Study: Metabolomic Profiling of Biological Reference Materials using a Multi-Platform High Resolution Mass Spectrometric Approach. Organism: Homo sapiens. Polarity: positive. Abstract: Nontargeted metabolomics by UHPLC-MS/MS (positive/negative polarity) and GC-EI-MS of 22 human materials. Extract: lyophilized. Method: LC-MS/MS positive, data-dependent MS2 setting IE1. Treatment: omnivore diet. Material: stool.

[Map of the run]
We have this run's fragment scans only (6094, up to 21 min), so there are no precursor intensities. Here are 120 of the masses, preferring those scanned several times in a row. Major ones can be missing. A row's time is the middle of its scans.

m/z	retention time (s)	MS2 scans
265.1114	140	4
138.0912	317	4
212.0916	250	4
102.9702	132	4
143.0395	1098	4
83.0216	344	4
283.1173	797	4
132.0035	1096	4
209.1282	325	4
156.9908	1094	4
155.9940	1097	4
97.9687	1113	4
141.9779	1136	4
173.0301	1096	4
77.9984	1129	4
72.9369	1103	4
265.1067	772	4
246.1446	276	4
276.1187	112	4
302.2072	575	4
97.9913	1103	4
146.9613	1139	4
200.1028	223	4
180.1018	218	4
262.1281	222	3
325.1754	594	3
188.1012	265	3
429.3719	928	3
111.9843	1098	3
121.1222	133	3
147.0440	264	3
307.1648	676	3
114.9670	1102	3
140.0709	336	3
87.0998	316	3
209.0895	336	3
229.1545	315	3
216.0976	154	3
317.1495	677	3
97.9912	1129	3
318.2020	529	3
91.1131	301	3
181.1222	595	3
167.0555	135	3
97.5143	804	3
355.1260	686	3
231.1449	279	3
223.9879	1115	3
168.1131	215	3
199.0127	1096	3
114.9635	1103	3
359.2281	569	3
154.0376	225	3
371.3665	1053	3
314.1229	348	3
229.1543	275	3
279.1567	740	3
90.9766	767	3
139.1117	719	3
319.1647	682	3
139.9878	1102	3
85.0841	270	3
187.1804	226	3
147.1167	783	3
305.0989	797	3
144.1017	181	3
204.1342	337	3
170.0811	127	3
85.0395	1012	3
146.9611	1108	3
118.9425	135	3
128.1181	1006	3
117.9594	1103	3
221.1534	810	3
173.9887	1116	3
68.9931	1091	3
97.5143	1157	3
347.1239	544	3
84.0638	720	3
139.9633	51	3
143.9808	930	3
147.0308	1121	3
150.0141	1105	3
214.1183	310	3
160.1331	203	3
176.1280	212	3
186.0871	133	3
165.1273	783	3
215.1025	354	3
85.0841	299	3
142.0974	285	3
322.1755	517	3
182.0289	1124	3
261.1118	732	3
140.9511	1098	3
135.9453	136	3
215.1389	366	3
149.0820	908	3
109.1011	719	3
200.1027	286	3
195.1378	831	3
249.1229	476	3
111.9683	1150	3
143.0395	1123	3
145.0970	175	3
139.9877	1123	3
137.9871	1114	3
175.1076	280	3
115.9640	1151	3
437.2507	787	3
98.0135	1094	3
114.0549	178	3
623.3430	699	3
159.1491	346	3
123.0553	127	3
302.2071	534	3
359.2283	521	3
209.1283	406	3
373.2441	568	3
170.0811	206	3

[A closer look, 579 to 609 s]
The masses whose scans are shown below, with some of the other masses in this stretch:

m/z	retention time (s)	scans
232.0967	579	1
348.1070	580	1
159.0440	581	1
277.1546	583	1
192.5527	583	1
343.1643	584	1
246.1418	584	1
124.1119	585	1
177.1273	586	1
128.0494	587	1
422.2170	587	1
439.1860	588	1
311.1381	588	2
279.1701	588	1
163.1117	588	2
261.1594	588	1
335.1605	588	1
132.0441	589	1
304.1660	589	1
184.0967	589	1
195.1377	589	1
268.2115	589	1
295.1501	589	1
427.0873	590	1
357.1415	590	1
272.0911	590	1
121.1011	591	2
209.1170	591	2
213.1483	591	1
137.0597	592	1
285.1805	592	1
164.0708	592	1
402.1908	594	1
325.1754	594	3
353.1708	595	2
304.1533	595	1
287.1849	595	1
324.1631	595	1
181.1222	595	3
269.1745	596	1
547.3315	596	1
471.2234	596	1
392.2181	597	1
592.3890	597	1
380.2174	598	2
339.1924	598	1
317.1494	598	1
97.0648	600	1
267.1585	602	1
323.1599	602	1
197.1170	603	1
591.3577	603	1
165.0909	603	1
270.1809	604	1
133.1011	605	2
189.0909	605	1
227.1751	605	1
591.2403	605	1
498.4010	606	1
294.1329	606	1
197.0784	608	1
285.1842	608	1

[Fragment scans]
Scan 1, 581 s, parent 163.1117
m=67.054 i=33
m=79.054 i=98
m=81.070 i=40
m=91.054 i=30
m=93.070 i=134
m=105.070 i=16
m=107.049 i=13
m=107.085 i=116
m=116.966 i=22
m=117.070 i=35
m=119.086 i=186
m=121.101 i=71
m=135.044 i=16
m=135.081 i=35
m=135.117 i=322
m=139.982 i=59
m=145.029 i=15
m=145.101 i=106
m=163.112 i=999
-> Ion formula C11H15O+; adduct and structure open. Estimated probability 1.00.
Fragment ions: 67.054: C5H7+ (C6H8O lost); 79.054: C6H7+ (C5H8O lost); 81.070: C6H9+ (C5H6O lost); 91.054: C7H7+ (C4H8O lost); 93.070: C7H9+ (C4H6O lost); 105.070: C8H9+ (C3H6O lost); 107.049: C7H7O+ (C4H8 lost); 107.085: C8H11+ (C3H4O lost); 117.070: C9H9+ (C2H6O lost); 119.086: C9H11+ (C2H4O lost); 121.101: C9H13+ (C2H2O lost); 135.081: C9H11O+ (C2H4 lost); 135.117: C10H15+ (CO lost); 145.101: C11H13+ (H2O lost); 163.112: C11H15O+ (precursor)

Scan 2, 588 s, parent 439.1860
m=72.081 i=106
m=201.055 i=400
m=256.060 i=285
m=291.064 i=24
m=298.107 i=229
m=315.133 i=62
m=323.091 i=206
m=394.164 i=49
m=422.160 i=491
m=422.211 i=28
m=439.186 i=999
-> C24H27N2O6+; most likely C24H26N2O6 as [M+H]+. No structure assigned. Estimated probability 0.85.
Fragment ions: 72.081: C4H10N+; 201.055: C12H9O3+; 256.060: C14H10NO4+; 298.107: C17H16NO4+; 315.133: C17H19N2O4+; 323.091: C19H15O5+; 394.164: C23H24NO5+ (CH3NO lost); 422.160: C24H24NO6+ (NH3 lost); 439.186: C24H27N2O6+ (precursor)

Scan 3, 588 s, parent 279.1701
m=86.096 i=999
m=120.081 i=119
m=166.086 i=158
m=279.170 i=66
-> Likely H-Leu-Phe-OH, CC(C)CC(N)C(=O)NC(Cc1ccccc1)C(=O)O or a close isomer (C15H22N2O3, [M+H]+). Estimated probability 0.74. Class: Carboxylic acids and derivatives.
Fragment ions: 86.096: C5H12N+; 120.081: C8H10N+; 166.086: C9H12NO2+; 279.170: C15H23N2O3+ (precursor)
Ranked candidates for C15H22N2O3 [M+H]+: H-Leu-Phe-OH, CC(C)CC(N)C(=O)NC(Cc1ccccc1)C(=O)O, p=0.41; H-Ile-Phe, CCC(C)C(N)C(=O)NC(Cc1ccccc1)C(=O)O, p=0.06; other, p=0.53

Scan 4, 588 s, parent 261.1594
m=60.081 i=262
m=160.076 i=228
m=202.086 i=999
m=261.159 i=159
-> Ion formula C15H21N2O2+; adduct and structure open. Estimated probability 1.00. Class: Carboxylic acids and derivatives.
Fragment ions: 60.081: C3H10N+; 160.076: C10H10NO+; 202.086: C12H12NO2+ (C3H9N lost); 261.159: C15H21N2O2+ (precursor)

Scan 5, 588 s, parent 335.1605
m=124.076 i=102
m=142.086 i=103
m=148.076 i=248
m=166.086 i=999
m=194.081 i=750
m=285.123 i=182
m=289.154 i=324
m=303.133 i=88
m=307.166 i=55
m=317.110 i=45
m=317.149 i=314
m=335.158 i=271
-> Ion formula C17H23N2O5+; adduct and structure open. Estimated probability 0.97.
Fragment ions: 124.076: C7H10NO+; 142.086: C7H12NO2+; 148.076: C9H10NO+; 166.086: C9H12NO2+; 194.081: C10H12NO3+; 285.123: C16H17N2O3+; 289.154: C16H21N2O3+ (CH2O2 lost); 303.133: C16H19N2O4+ (CH4O lost); 307.166: C16H23N2O4+ (CO lost); 317.149: C17H21N2O4+ (H2O lost); 335.158: C17H23N2O5+ (precursor)

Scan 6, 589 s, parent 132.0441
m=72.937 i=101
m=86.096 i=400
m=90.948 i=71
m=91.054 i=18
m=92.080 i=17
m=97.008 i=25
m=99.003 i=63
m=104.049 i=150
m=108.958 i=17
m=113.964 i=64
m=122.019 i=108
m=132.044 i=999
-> Tentative composition C8H6NO+. Possibly formed in the source.

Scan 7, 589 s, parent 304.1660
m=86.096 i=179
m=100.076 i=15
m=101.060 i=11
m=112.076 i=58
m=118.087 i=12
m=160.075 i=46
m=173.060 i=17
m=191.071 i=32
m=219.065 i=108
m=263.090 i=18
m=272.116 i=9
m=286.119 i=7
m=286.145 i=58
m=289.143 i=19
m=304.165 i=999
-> Tentatively Val-trp, CC(C)C(N)C(=O)NC(Cc1c[nH]c2ccccc12)C(=O)O or a related isomer (C16H21N3O3, [M+H]+). This scan alone may not settle the call. Estimated probability 0.53.
Fragment ions: 86.096: C5H12N+; 100.076: C5H10NO+; 101.060: C5H9O2+; 112.076: C6H10NO+; 118.087: C5H12NO2+; 160.075: C10H10NO+; 173.060: C11H9O2+; 191.071: C11H11O3+; 289.143: C15H19N3O3+•; 304.165: C16H22N3O3+ (precursor)
Ranked candidates for C16H21N3O3 [M+H]+: Val-trp, CC(C)C(N)C(=O)NC(Cc1c[nH]c2ccccc12)C(=O)O, p=0.20; 2-(2-aminopentanoylamino)-3-(1H-indol-3-yl)propanoic acid, CCCC(N)C(=O)NC(Cc1c[nH]c2ccccc12)C(=O)O, p=0.09; other, p=0.71

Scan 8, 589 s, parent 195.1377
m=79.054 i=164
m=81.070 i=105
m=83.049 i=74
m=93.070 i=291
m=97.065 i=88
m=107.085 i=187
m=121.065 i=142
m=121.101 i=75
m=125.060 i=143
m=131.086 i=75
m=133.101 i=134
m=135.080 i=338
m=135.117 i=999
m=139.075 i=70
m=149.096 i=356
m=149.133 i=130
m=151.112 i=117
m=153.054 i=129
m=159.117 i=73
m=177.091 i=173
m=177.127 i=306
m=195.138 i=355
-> Ion formula C12H19O2+; adduct and structure open. Estimated probability 1.00. Class: Lactones.
Fragment ions: 79.054: C6H7+; 81.070: C6H9+; 83.049: C5H7O+; 93.070: C7H9+; 97.065: C6H9O+ (C6H10O lost); 107.085: C8H11+ (C4H8O2 lost); 121.065: C8H9O+ (C4H10O lost); 121.101: C9H13+ (C3H6O2 lost); 125.060: C7H9O2+ (C5H10 lost); 131.086: C10H11+; 133.101: C10H13+ (C2H6O2 lost); 135.080: C9H11O+ (C3H8O lost); 135.117: C10H15+ (C2H4O2 lost); 139.075: C8H11O2+ (C4H8 lost); 149.096: C10H13O+ (C2H6O lost); 149.133: C11H17+ (CH2O2 lost); 151.112: C10H15O+ (C2H4O lost); 159.117: C12H15+ (2 H2O lost); 177.127: C12H17O+ (H2O lost); 195.138: C12H19O2+ (precursor)

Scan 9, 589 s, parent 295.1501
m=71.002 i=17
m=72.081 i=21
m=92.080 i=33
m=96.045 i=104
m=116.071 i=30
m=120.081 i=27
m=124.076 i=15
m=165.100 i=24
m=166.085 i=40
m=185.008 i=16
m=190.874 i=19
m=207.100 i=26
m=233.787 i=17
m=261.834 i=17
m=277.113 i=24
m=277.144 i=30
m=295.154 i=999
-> By mass alone: 116.071 C5H10NO2+, 72.081 C4H10N+. No confident formula. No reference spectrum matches.

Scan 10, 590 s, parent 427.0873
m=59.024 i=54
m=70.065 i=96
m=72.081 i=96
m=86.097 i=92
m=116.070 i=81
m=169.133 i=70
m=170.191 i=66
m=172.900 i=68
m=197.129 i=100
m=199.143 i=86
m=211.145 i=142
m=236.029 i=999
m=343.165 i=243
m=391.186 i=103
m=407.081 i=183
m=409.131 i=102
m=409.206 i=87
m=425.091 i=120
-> Neutral losses: HF to 407.081. By mass alone: 170.191 C11H24N+, 116.070 C5H10NO2+, 86.097 C5H12N+, 72.081 C4H10N+, 70.065 C4H8N+. No confident formula. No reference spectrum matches.

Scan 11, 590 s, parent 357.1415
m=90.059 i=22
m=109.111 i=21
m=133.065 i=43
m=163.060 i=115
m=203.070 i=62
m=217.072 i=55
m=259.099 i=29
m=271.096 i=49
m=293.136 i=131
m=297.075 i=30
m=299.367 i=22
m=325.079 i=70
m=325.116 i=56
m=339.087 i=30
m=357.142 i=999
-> Ion formula C17H22N2NaO5+; adduct and structure open. This ion alone may not settle the call. Estimated probability 0.95.
Fragment ions: 133.065: C9H9O+; 163.060: C6H11O5+; 203.070: C12H11O3+; 217.072: C10H12NNaO3+•; 271.096: C16H15O4+; 325.116: C16H18N2NaO4+ (CH4O lost); 357.142: C17H22N2NaO5+ (precursor)

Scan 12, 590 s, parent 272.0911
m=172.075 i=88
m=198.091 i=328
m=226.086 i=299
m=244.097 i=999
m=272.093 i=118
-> Ion formula C15H14NO4+; adduct and structure open. Estimated probability 0.99. Class: Carboxylic acids and derivatives.
Fragment ions: 172.075: C11H10NO+; 198.091: C13H12NO+ (C2H2O3 lost); 226.086: C14H12NO2+ (CH2O2 lost); 244.097: C14H14NO3+ (CO lost); 272.093: C15H14NO4+ (precursor)
Ranked candidates for C15H13NO4 [M+H]+: O=Cc1ccc2n1C(Cc1ccc(O)cc1)C(=O)OC2, p=0.12; other, p=0.88

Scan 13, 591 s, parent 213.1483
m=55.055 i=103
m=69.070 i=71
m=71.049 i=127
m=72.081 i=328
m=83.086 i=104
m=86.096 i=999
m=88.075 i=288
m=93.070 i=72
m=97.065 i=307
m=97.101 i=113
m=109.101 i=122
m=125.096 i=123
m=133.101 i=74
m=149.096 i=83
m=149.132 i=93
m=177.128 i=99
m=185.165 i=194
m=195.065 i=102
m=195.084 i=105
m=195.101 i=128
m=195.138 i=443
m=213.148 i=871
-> Neutral losses: H2O to 195.138. By mass alone: 149.132 C11H17+, 125.096 C8H13O+, 109.101 C8H13+, 97.101 C7H13+, 97.065 C6H9O+, 93.070 C7H9+, 83.086 C6H11+, 71.049 C4H7O+, 69.070 C5H9+, 55.055 C4H7+. No confident formula. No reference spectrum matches.

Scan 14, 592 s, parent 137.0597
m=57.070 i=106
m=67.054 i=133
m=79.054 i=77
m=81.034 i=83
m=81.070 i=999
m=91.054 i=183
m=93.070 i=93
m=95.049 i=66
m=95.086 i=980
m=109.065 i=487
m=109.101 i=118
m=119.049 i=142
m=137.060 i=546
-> Ion formula C8H9O2+; adduct and structure open. Estimated probability 1.00.
Fragment ions: 67.054: C5H7+ (C3H2O2 lost); 79.054: C6H7+ (C2H2O2 lost); 81.034: C5H5O+ (C3H4O lost); 81.070: C6H9+ (C2O2 lost); 91.054: C7H7+ (CH2O2 lost); 93.070: C7H9+ (CO2 lost); 95.049: C6H7O+ (C2H2O lost); 109.065: C7H9O+ (CO lost); 119.049: C8H7O+ (H2O lost); 137.060: C8H9O2+ (precursor)

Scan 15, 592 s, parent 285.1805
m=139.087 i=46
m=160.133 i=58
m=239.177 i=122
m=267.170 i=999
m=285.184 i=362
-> Tentative composition C14H25N2O4+. Estimated probability 0.65.
Fragment ions: 139.087: C7H11N2O+; 160.133: C8H18NO2+; 267.170: C14H23N2O3+ (H2O lost)

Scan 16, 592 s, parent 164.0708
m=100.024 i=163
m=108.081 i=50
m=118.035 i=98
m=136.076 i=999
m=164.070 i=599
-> Ion formula C9H10NO2+; adduct and structure open. Estimated probability 1.00.
Fragment ions: 108.081: C7H10N+ (C2O2 lost); 136.076: C8H10NO+ (CO lost); 164.070: C9H10NO2+ (precursor)

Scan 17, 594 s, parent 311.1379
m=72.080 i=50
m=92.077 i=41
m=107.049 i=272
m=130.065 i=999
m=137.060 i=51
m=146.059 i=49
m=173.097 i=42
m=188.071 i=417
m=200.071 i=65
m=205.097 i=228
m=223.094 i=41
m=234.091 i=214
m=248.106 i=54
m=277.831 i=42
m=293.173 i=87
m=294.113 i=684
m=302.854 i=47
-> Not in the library, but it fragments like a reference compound (O=C(O)C(Cc1c[nH]c2ccccc12)NCc1ccco1) offset by +26.0157 = +C2H2. So [M+H]+ of C18H18N2O3. Treat the relationship as a lead only.
Fragment ions: 107.049: C7H7O+; 130.065: C9H8N+; 146.059: C9H8NO+; 188.071: C11H10NO2+; 200.071: C12H10NO2+; 234.091: C16H12NO+ (C2H7NO2 lost); 248.106: C17H14NO+ (CH5NO2 lost); 294.113: C18H16NO3+ (NH3 lost)

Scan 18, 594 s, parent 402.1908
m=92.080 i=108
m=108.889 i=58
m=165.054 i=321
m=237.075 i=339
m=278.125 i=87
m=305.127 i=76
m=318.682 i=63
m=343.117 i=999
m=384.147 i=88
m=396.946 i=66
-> Neutral losses: C3H9N to 343.117. Tentative formulas, best first: C22H28NO6+, score 0.70. Assuming C22H28NO6+: assigned product ions: 343.117 C19H19O6+, 237.075 C12H13O5+, 165.054 C9H9O3+. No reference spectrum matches.

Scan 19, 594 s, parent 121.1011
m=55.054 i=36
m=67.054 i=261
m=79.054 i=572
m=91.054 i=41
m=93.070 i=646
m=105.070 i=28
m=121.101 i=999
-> Ion formula C9H13+; adduct and structure open. Estimated probability 1.00.
Fragment ions: 55.054: C4H7+ (C5H6 lost); 67.054: C5H7+ (C4H6 lost); 79.054: C6H7+ (C3H6 lost); 91.054: C7H7+ (C2H6 lost); 93.070: C7H9+ (C2H4 lost); 105.070: C8H9+ (CH4 lost); 121.101: C9H13+ (precursor)

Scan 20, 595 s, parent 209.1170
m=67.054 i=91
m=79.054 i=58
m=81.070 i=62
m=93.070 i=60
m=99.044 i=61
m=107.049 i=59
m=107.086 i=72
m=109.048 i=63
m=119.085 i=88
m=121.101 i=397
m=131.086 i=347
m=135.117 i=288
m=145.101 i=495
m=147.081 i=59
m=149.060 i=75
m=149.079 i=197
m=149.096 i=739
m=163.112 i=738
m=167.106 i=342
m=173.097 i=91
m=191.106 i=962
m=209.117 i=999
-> C12H17O3+; most likely C12H16O3 as [M+H]+. No structure assigned. Estimated probability 0.92.
Fragment ions: 67.054: C5H7+; 79.054: C6H7+; 81.070: C6H9+; 93.070: C7H9+; 99.044: C5H7O2+; 107.049: C7H7O+; 107.086: C8H11+; 119.085: C9H11+ (C3H6O3 lost); 121.101: C9H13+ (C3H4O3 lost); 131.086: C10H11+ (C2H6O3 lost); 135.117: C10H15+ (C2H2O3 lost); 145.101: C11H13+ (CH2O2 + H2O lost); 147.081: C10H11O+ (C2H6O2 lost); 149.060: C9H9O2+ (C3H8O lost); 149.096: C10H13O+ (C2H4O2 lost); 163.112: C11H15O+ (CH2O2 lost); 167.106: C10H15O2+ (C2H2O lost); 173.097: C12H13O+ (2 H2O lost); 191.106: C12H15O2+ (H2O lost); 209.117: C12H17O3+ (precursor)

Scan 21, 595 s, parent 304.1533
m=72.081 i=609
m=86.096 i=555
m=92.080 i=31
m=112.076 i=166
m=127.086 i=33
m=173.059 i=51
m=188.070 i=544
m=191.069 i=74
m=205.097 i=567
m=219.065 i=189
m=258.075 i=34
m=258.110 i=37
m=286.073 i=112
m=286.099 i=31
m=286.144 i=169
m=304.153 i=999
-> Tentative composition C17H22NO4+. This scan alone may not settle the call. Estimated probability 0.58.
Fragment ions: 72.081: C4H10N+; 86.096: C5H12N+; 112.076: C6H10NO+; 173.059: C11H9O2+; 188.070: C11H10NO2+; 219.065: C12H11O4+ (C5H11N lost); 286.144: C17H20NO3+ (H2O lost); 304.153: C17H22NO4+ (precursor)

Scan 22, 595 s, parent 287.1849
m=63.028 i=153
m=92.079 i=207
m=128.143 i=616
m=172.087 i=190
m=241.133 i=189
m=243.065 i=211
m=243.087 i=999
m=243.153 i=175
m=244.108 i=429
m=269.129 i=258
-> Ion formula C15H27O5+; adduct and structure open. This ion alone may not settle the call.

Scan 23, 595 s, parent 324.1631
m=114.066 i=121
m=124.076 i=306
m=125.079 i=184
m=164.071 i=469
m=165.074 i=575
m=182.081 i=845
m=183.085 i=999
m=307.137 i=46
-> By mass alone: 124.076 C7H10NO+, 114.066 C4H8N3O+. No confident formula. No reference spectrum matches.

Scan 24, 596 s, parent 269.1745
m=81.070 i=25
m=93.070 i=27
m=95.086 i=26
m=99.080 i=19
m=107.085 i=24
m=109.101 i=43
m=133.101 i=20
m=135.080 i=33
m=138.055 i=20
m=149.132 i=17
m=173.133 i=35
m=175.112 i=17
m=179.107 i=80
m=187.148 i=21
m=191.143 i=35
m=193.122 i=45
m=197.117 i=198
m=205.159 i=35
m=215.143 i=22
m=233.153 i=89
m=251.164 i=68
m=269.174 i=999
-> Ion formula C15H25O4+; adduct and structure open. Estimated probability 1.00.
Fragment ions: 81.070: C6H9+; 93.070: C7H9+; 95.086: C7H11+; 99.080: C6H11O+; 107.085: C8H11+; 109.101: C8H13+; 133.101: C10H13+; 135.080: C9H11O+; 149.132: C11H17+; 173.133: C13H17+; 175.112: C12H15O+; 179.107: C11H15O2+ (C4H10O2 lost); 187.148: C14H19+; 191.143: C13H19O+ (C2H6O3 lost); 193.122: C12H17O2+ (C3H8O2 lost); 197.117: C11H17O3+ (C4H8O lost); 205.159: C14H21O+ (CH2O2 + H2O lost); 215.143: C15H19O+ (3 H2O lost); 233.153: C15H21O2+ (2 H2O lost); 251.164: C15H23O3+ (H2O lost); 269.174: C15H25O4+ (precursor)

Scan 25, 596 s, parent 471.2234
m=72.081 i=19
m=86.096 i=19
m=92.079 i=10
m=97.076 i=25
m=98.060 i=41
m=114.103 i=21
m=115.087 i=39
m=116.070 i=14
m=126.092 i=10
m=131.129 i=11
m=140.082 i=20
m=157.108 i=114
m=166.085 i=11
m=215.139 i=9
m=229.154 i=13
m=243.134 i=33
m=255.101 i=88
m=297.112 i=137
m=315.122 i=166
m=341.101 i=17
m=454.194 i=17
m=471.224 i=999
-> Tentative formulas, best first: C24H31N4O6+, score 0.85. The first would be C24H30N4O6 as [M+H]+. Assuming C24H31N4O6+: assigned ions: 341.101 C19H17O6+, 315.122 C18H19O5+, 297.112 C18H17O4+, 255.101 C16H15O3+, 243.134 C11H19N2O4+, 229.154 C11H21N2O3+, 215.139 C10H19N2O3+, 157.108 C6H13N4O+, 140.082 C6H10N3O+, 131.129 C5H15N4+, 126.092 C7H12NO+, 116.070 C5H10NO2+, 115.087 C5H11N2O+, 114.103 C5H12N3+, 98.060 C5H8NO+, 97.076 C5H9N2+, 86.096 C5H12N+, 72.081 C4H10N+. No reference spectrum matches.

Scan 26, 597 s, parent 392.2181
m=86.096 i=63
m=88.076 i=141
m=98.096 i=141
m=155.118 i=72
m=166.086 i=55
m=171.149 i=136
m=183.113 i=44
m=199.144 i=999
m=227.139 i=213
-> Tentative composition C20H30N3O5+. Estimated probability 0.62.
Fragment ions: 86.096: C5H12N+; 88.076: C4H10NO+; 98.096: C6H12N+; 155.118: C8H15N2O+; 166.086: C9H12NO2+; 171.149: C9H19N2O+; 183.113: C9H15N2O2+; 199.144: C10H19N2O2+; 227.139: C11H19N2O3+

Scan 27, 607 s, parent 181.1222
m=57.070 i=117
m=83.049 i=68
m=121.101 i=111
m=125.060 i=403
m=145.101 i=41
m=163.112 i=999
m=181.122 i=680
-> C11H17O2+; most likely C11H16O2 as [M+H]+. No structure assigned. Estimated probability 0.94.
Fragment ions: 57.070: C4H9+; 83.049: C5H7O+ (C6H10O lost); 121.101: C9H13+ (C2H4O2 lost); 125.060: C7H9O2+ (C4H8 lost); 145.101: C11H13+ (2 H2O lost); 163.112: C11H15O+ (H2O lost); 181.122: C11H17O2+ (precursor)
Ranked candidates for C11H16O2 [M+H]+: 3-methyl-1-(7-oxabicyclo[2.2.1]heptan-2-yl)but-2-en-1-one, CC(C)=CC(=O)C1CC2CCC1O2, p=0.10; 2,2-dimethyl-5,6,7,8-tetrahydro-3H-chromen-4-one, CC1(C)CC(=O)C2=C(CCCC2)O1, p=0.06; CC(C)=CC(=O)CC1CCCC1=O (in silico), p=0.03; other, p=0.81

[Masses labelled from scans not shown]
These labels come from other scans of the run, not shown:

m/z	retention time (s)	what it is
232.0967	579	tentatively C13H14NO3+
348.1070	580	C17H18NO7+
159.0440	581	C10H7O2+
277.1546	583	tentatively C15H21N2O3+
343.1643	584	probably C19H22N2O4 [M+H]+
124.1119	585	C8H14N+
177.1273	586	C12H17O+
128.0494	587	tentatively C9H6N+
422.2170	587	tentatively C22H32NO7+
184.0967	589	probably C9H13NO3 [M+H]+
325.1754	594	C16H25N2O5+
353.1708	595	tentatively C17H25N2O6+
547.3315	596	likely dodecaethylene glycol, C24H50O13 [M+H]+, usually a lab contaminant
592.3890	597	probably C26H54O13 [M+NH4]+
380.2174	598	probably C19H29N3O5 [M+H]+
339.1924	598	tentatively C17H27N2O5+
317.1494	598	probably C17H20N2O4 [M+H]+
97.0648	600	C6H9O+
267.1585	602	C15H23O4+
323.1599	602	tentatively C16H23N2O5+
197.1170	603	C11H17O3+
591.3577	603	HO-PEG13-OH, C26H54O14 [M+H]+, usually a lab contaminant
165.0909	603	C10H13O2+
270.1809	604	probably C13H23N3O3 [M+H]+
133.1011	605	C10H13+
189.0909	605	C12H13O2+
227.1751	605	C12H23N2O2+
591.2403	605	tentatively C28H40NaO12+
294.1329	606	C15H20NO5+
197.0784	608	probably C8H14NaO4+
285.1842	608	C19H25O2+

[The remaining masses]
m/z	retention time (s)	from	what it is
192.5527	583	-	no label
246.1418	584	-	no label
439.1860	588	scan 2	probably C24H26N2O6 [M+H]+
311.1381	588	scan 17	probably C18H18N2O3 [M+H]+
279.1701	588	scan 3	likely H-Leu-Phe-OH or an isomer, C15H22N2O3 [M+H]+
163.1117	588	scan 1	C11H15O+
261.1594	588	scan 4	C15H21N2O2+
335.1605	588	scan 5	C17H23N2O5+
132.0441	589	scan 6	tentatively C8H6NO+
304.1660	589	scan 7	tentatively Val-trp or an isomer, C16H21N3O3 [M+H]+
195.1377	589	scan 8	C12H19O2+
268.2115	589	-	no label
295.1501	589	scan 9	no label
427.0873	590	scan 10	no label
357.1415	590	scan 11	probably C17H22N2NaO5+
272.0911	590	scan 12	C15H14NO4+
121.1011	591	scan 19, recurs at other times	C9H13+ (perhaps background, or a peak's tail)
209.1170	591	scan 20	probably C12H16O3 [M+H]+
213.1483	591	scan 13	no label
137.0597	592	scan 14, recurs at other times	C8H9O2+ (perhaps background, or a peak's tail)
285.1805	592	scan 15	tentatively C14H25N2O4+
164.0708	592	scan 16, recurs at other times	C9H10NO2+ (perhaps background, or a peak's tail)
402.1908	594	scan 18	no label
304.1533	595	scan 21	tentatively C17H22NO4+
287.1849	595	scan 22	probably C15H27O5+
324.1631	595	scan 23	no label
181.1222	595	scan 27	probably C11H16O2 [M+H]+
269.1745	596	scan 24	C15H25O4+
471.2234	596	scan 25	no label
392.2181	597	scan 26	tentatively C20H30N3O5+
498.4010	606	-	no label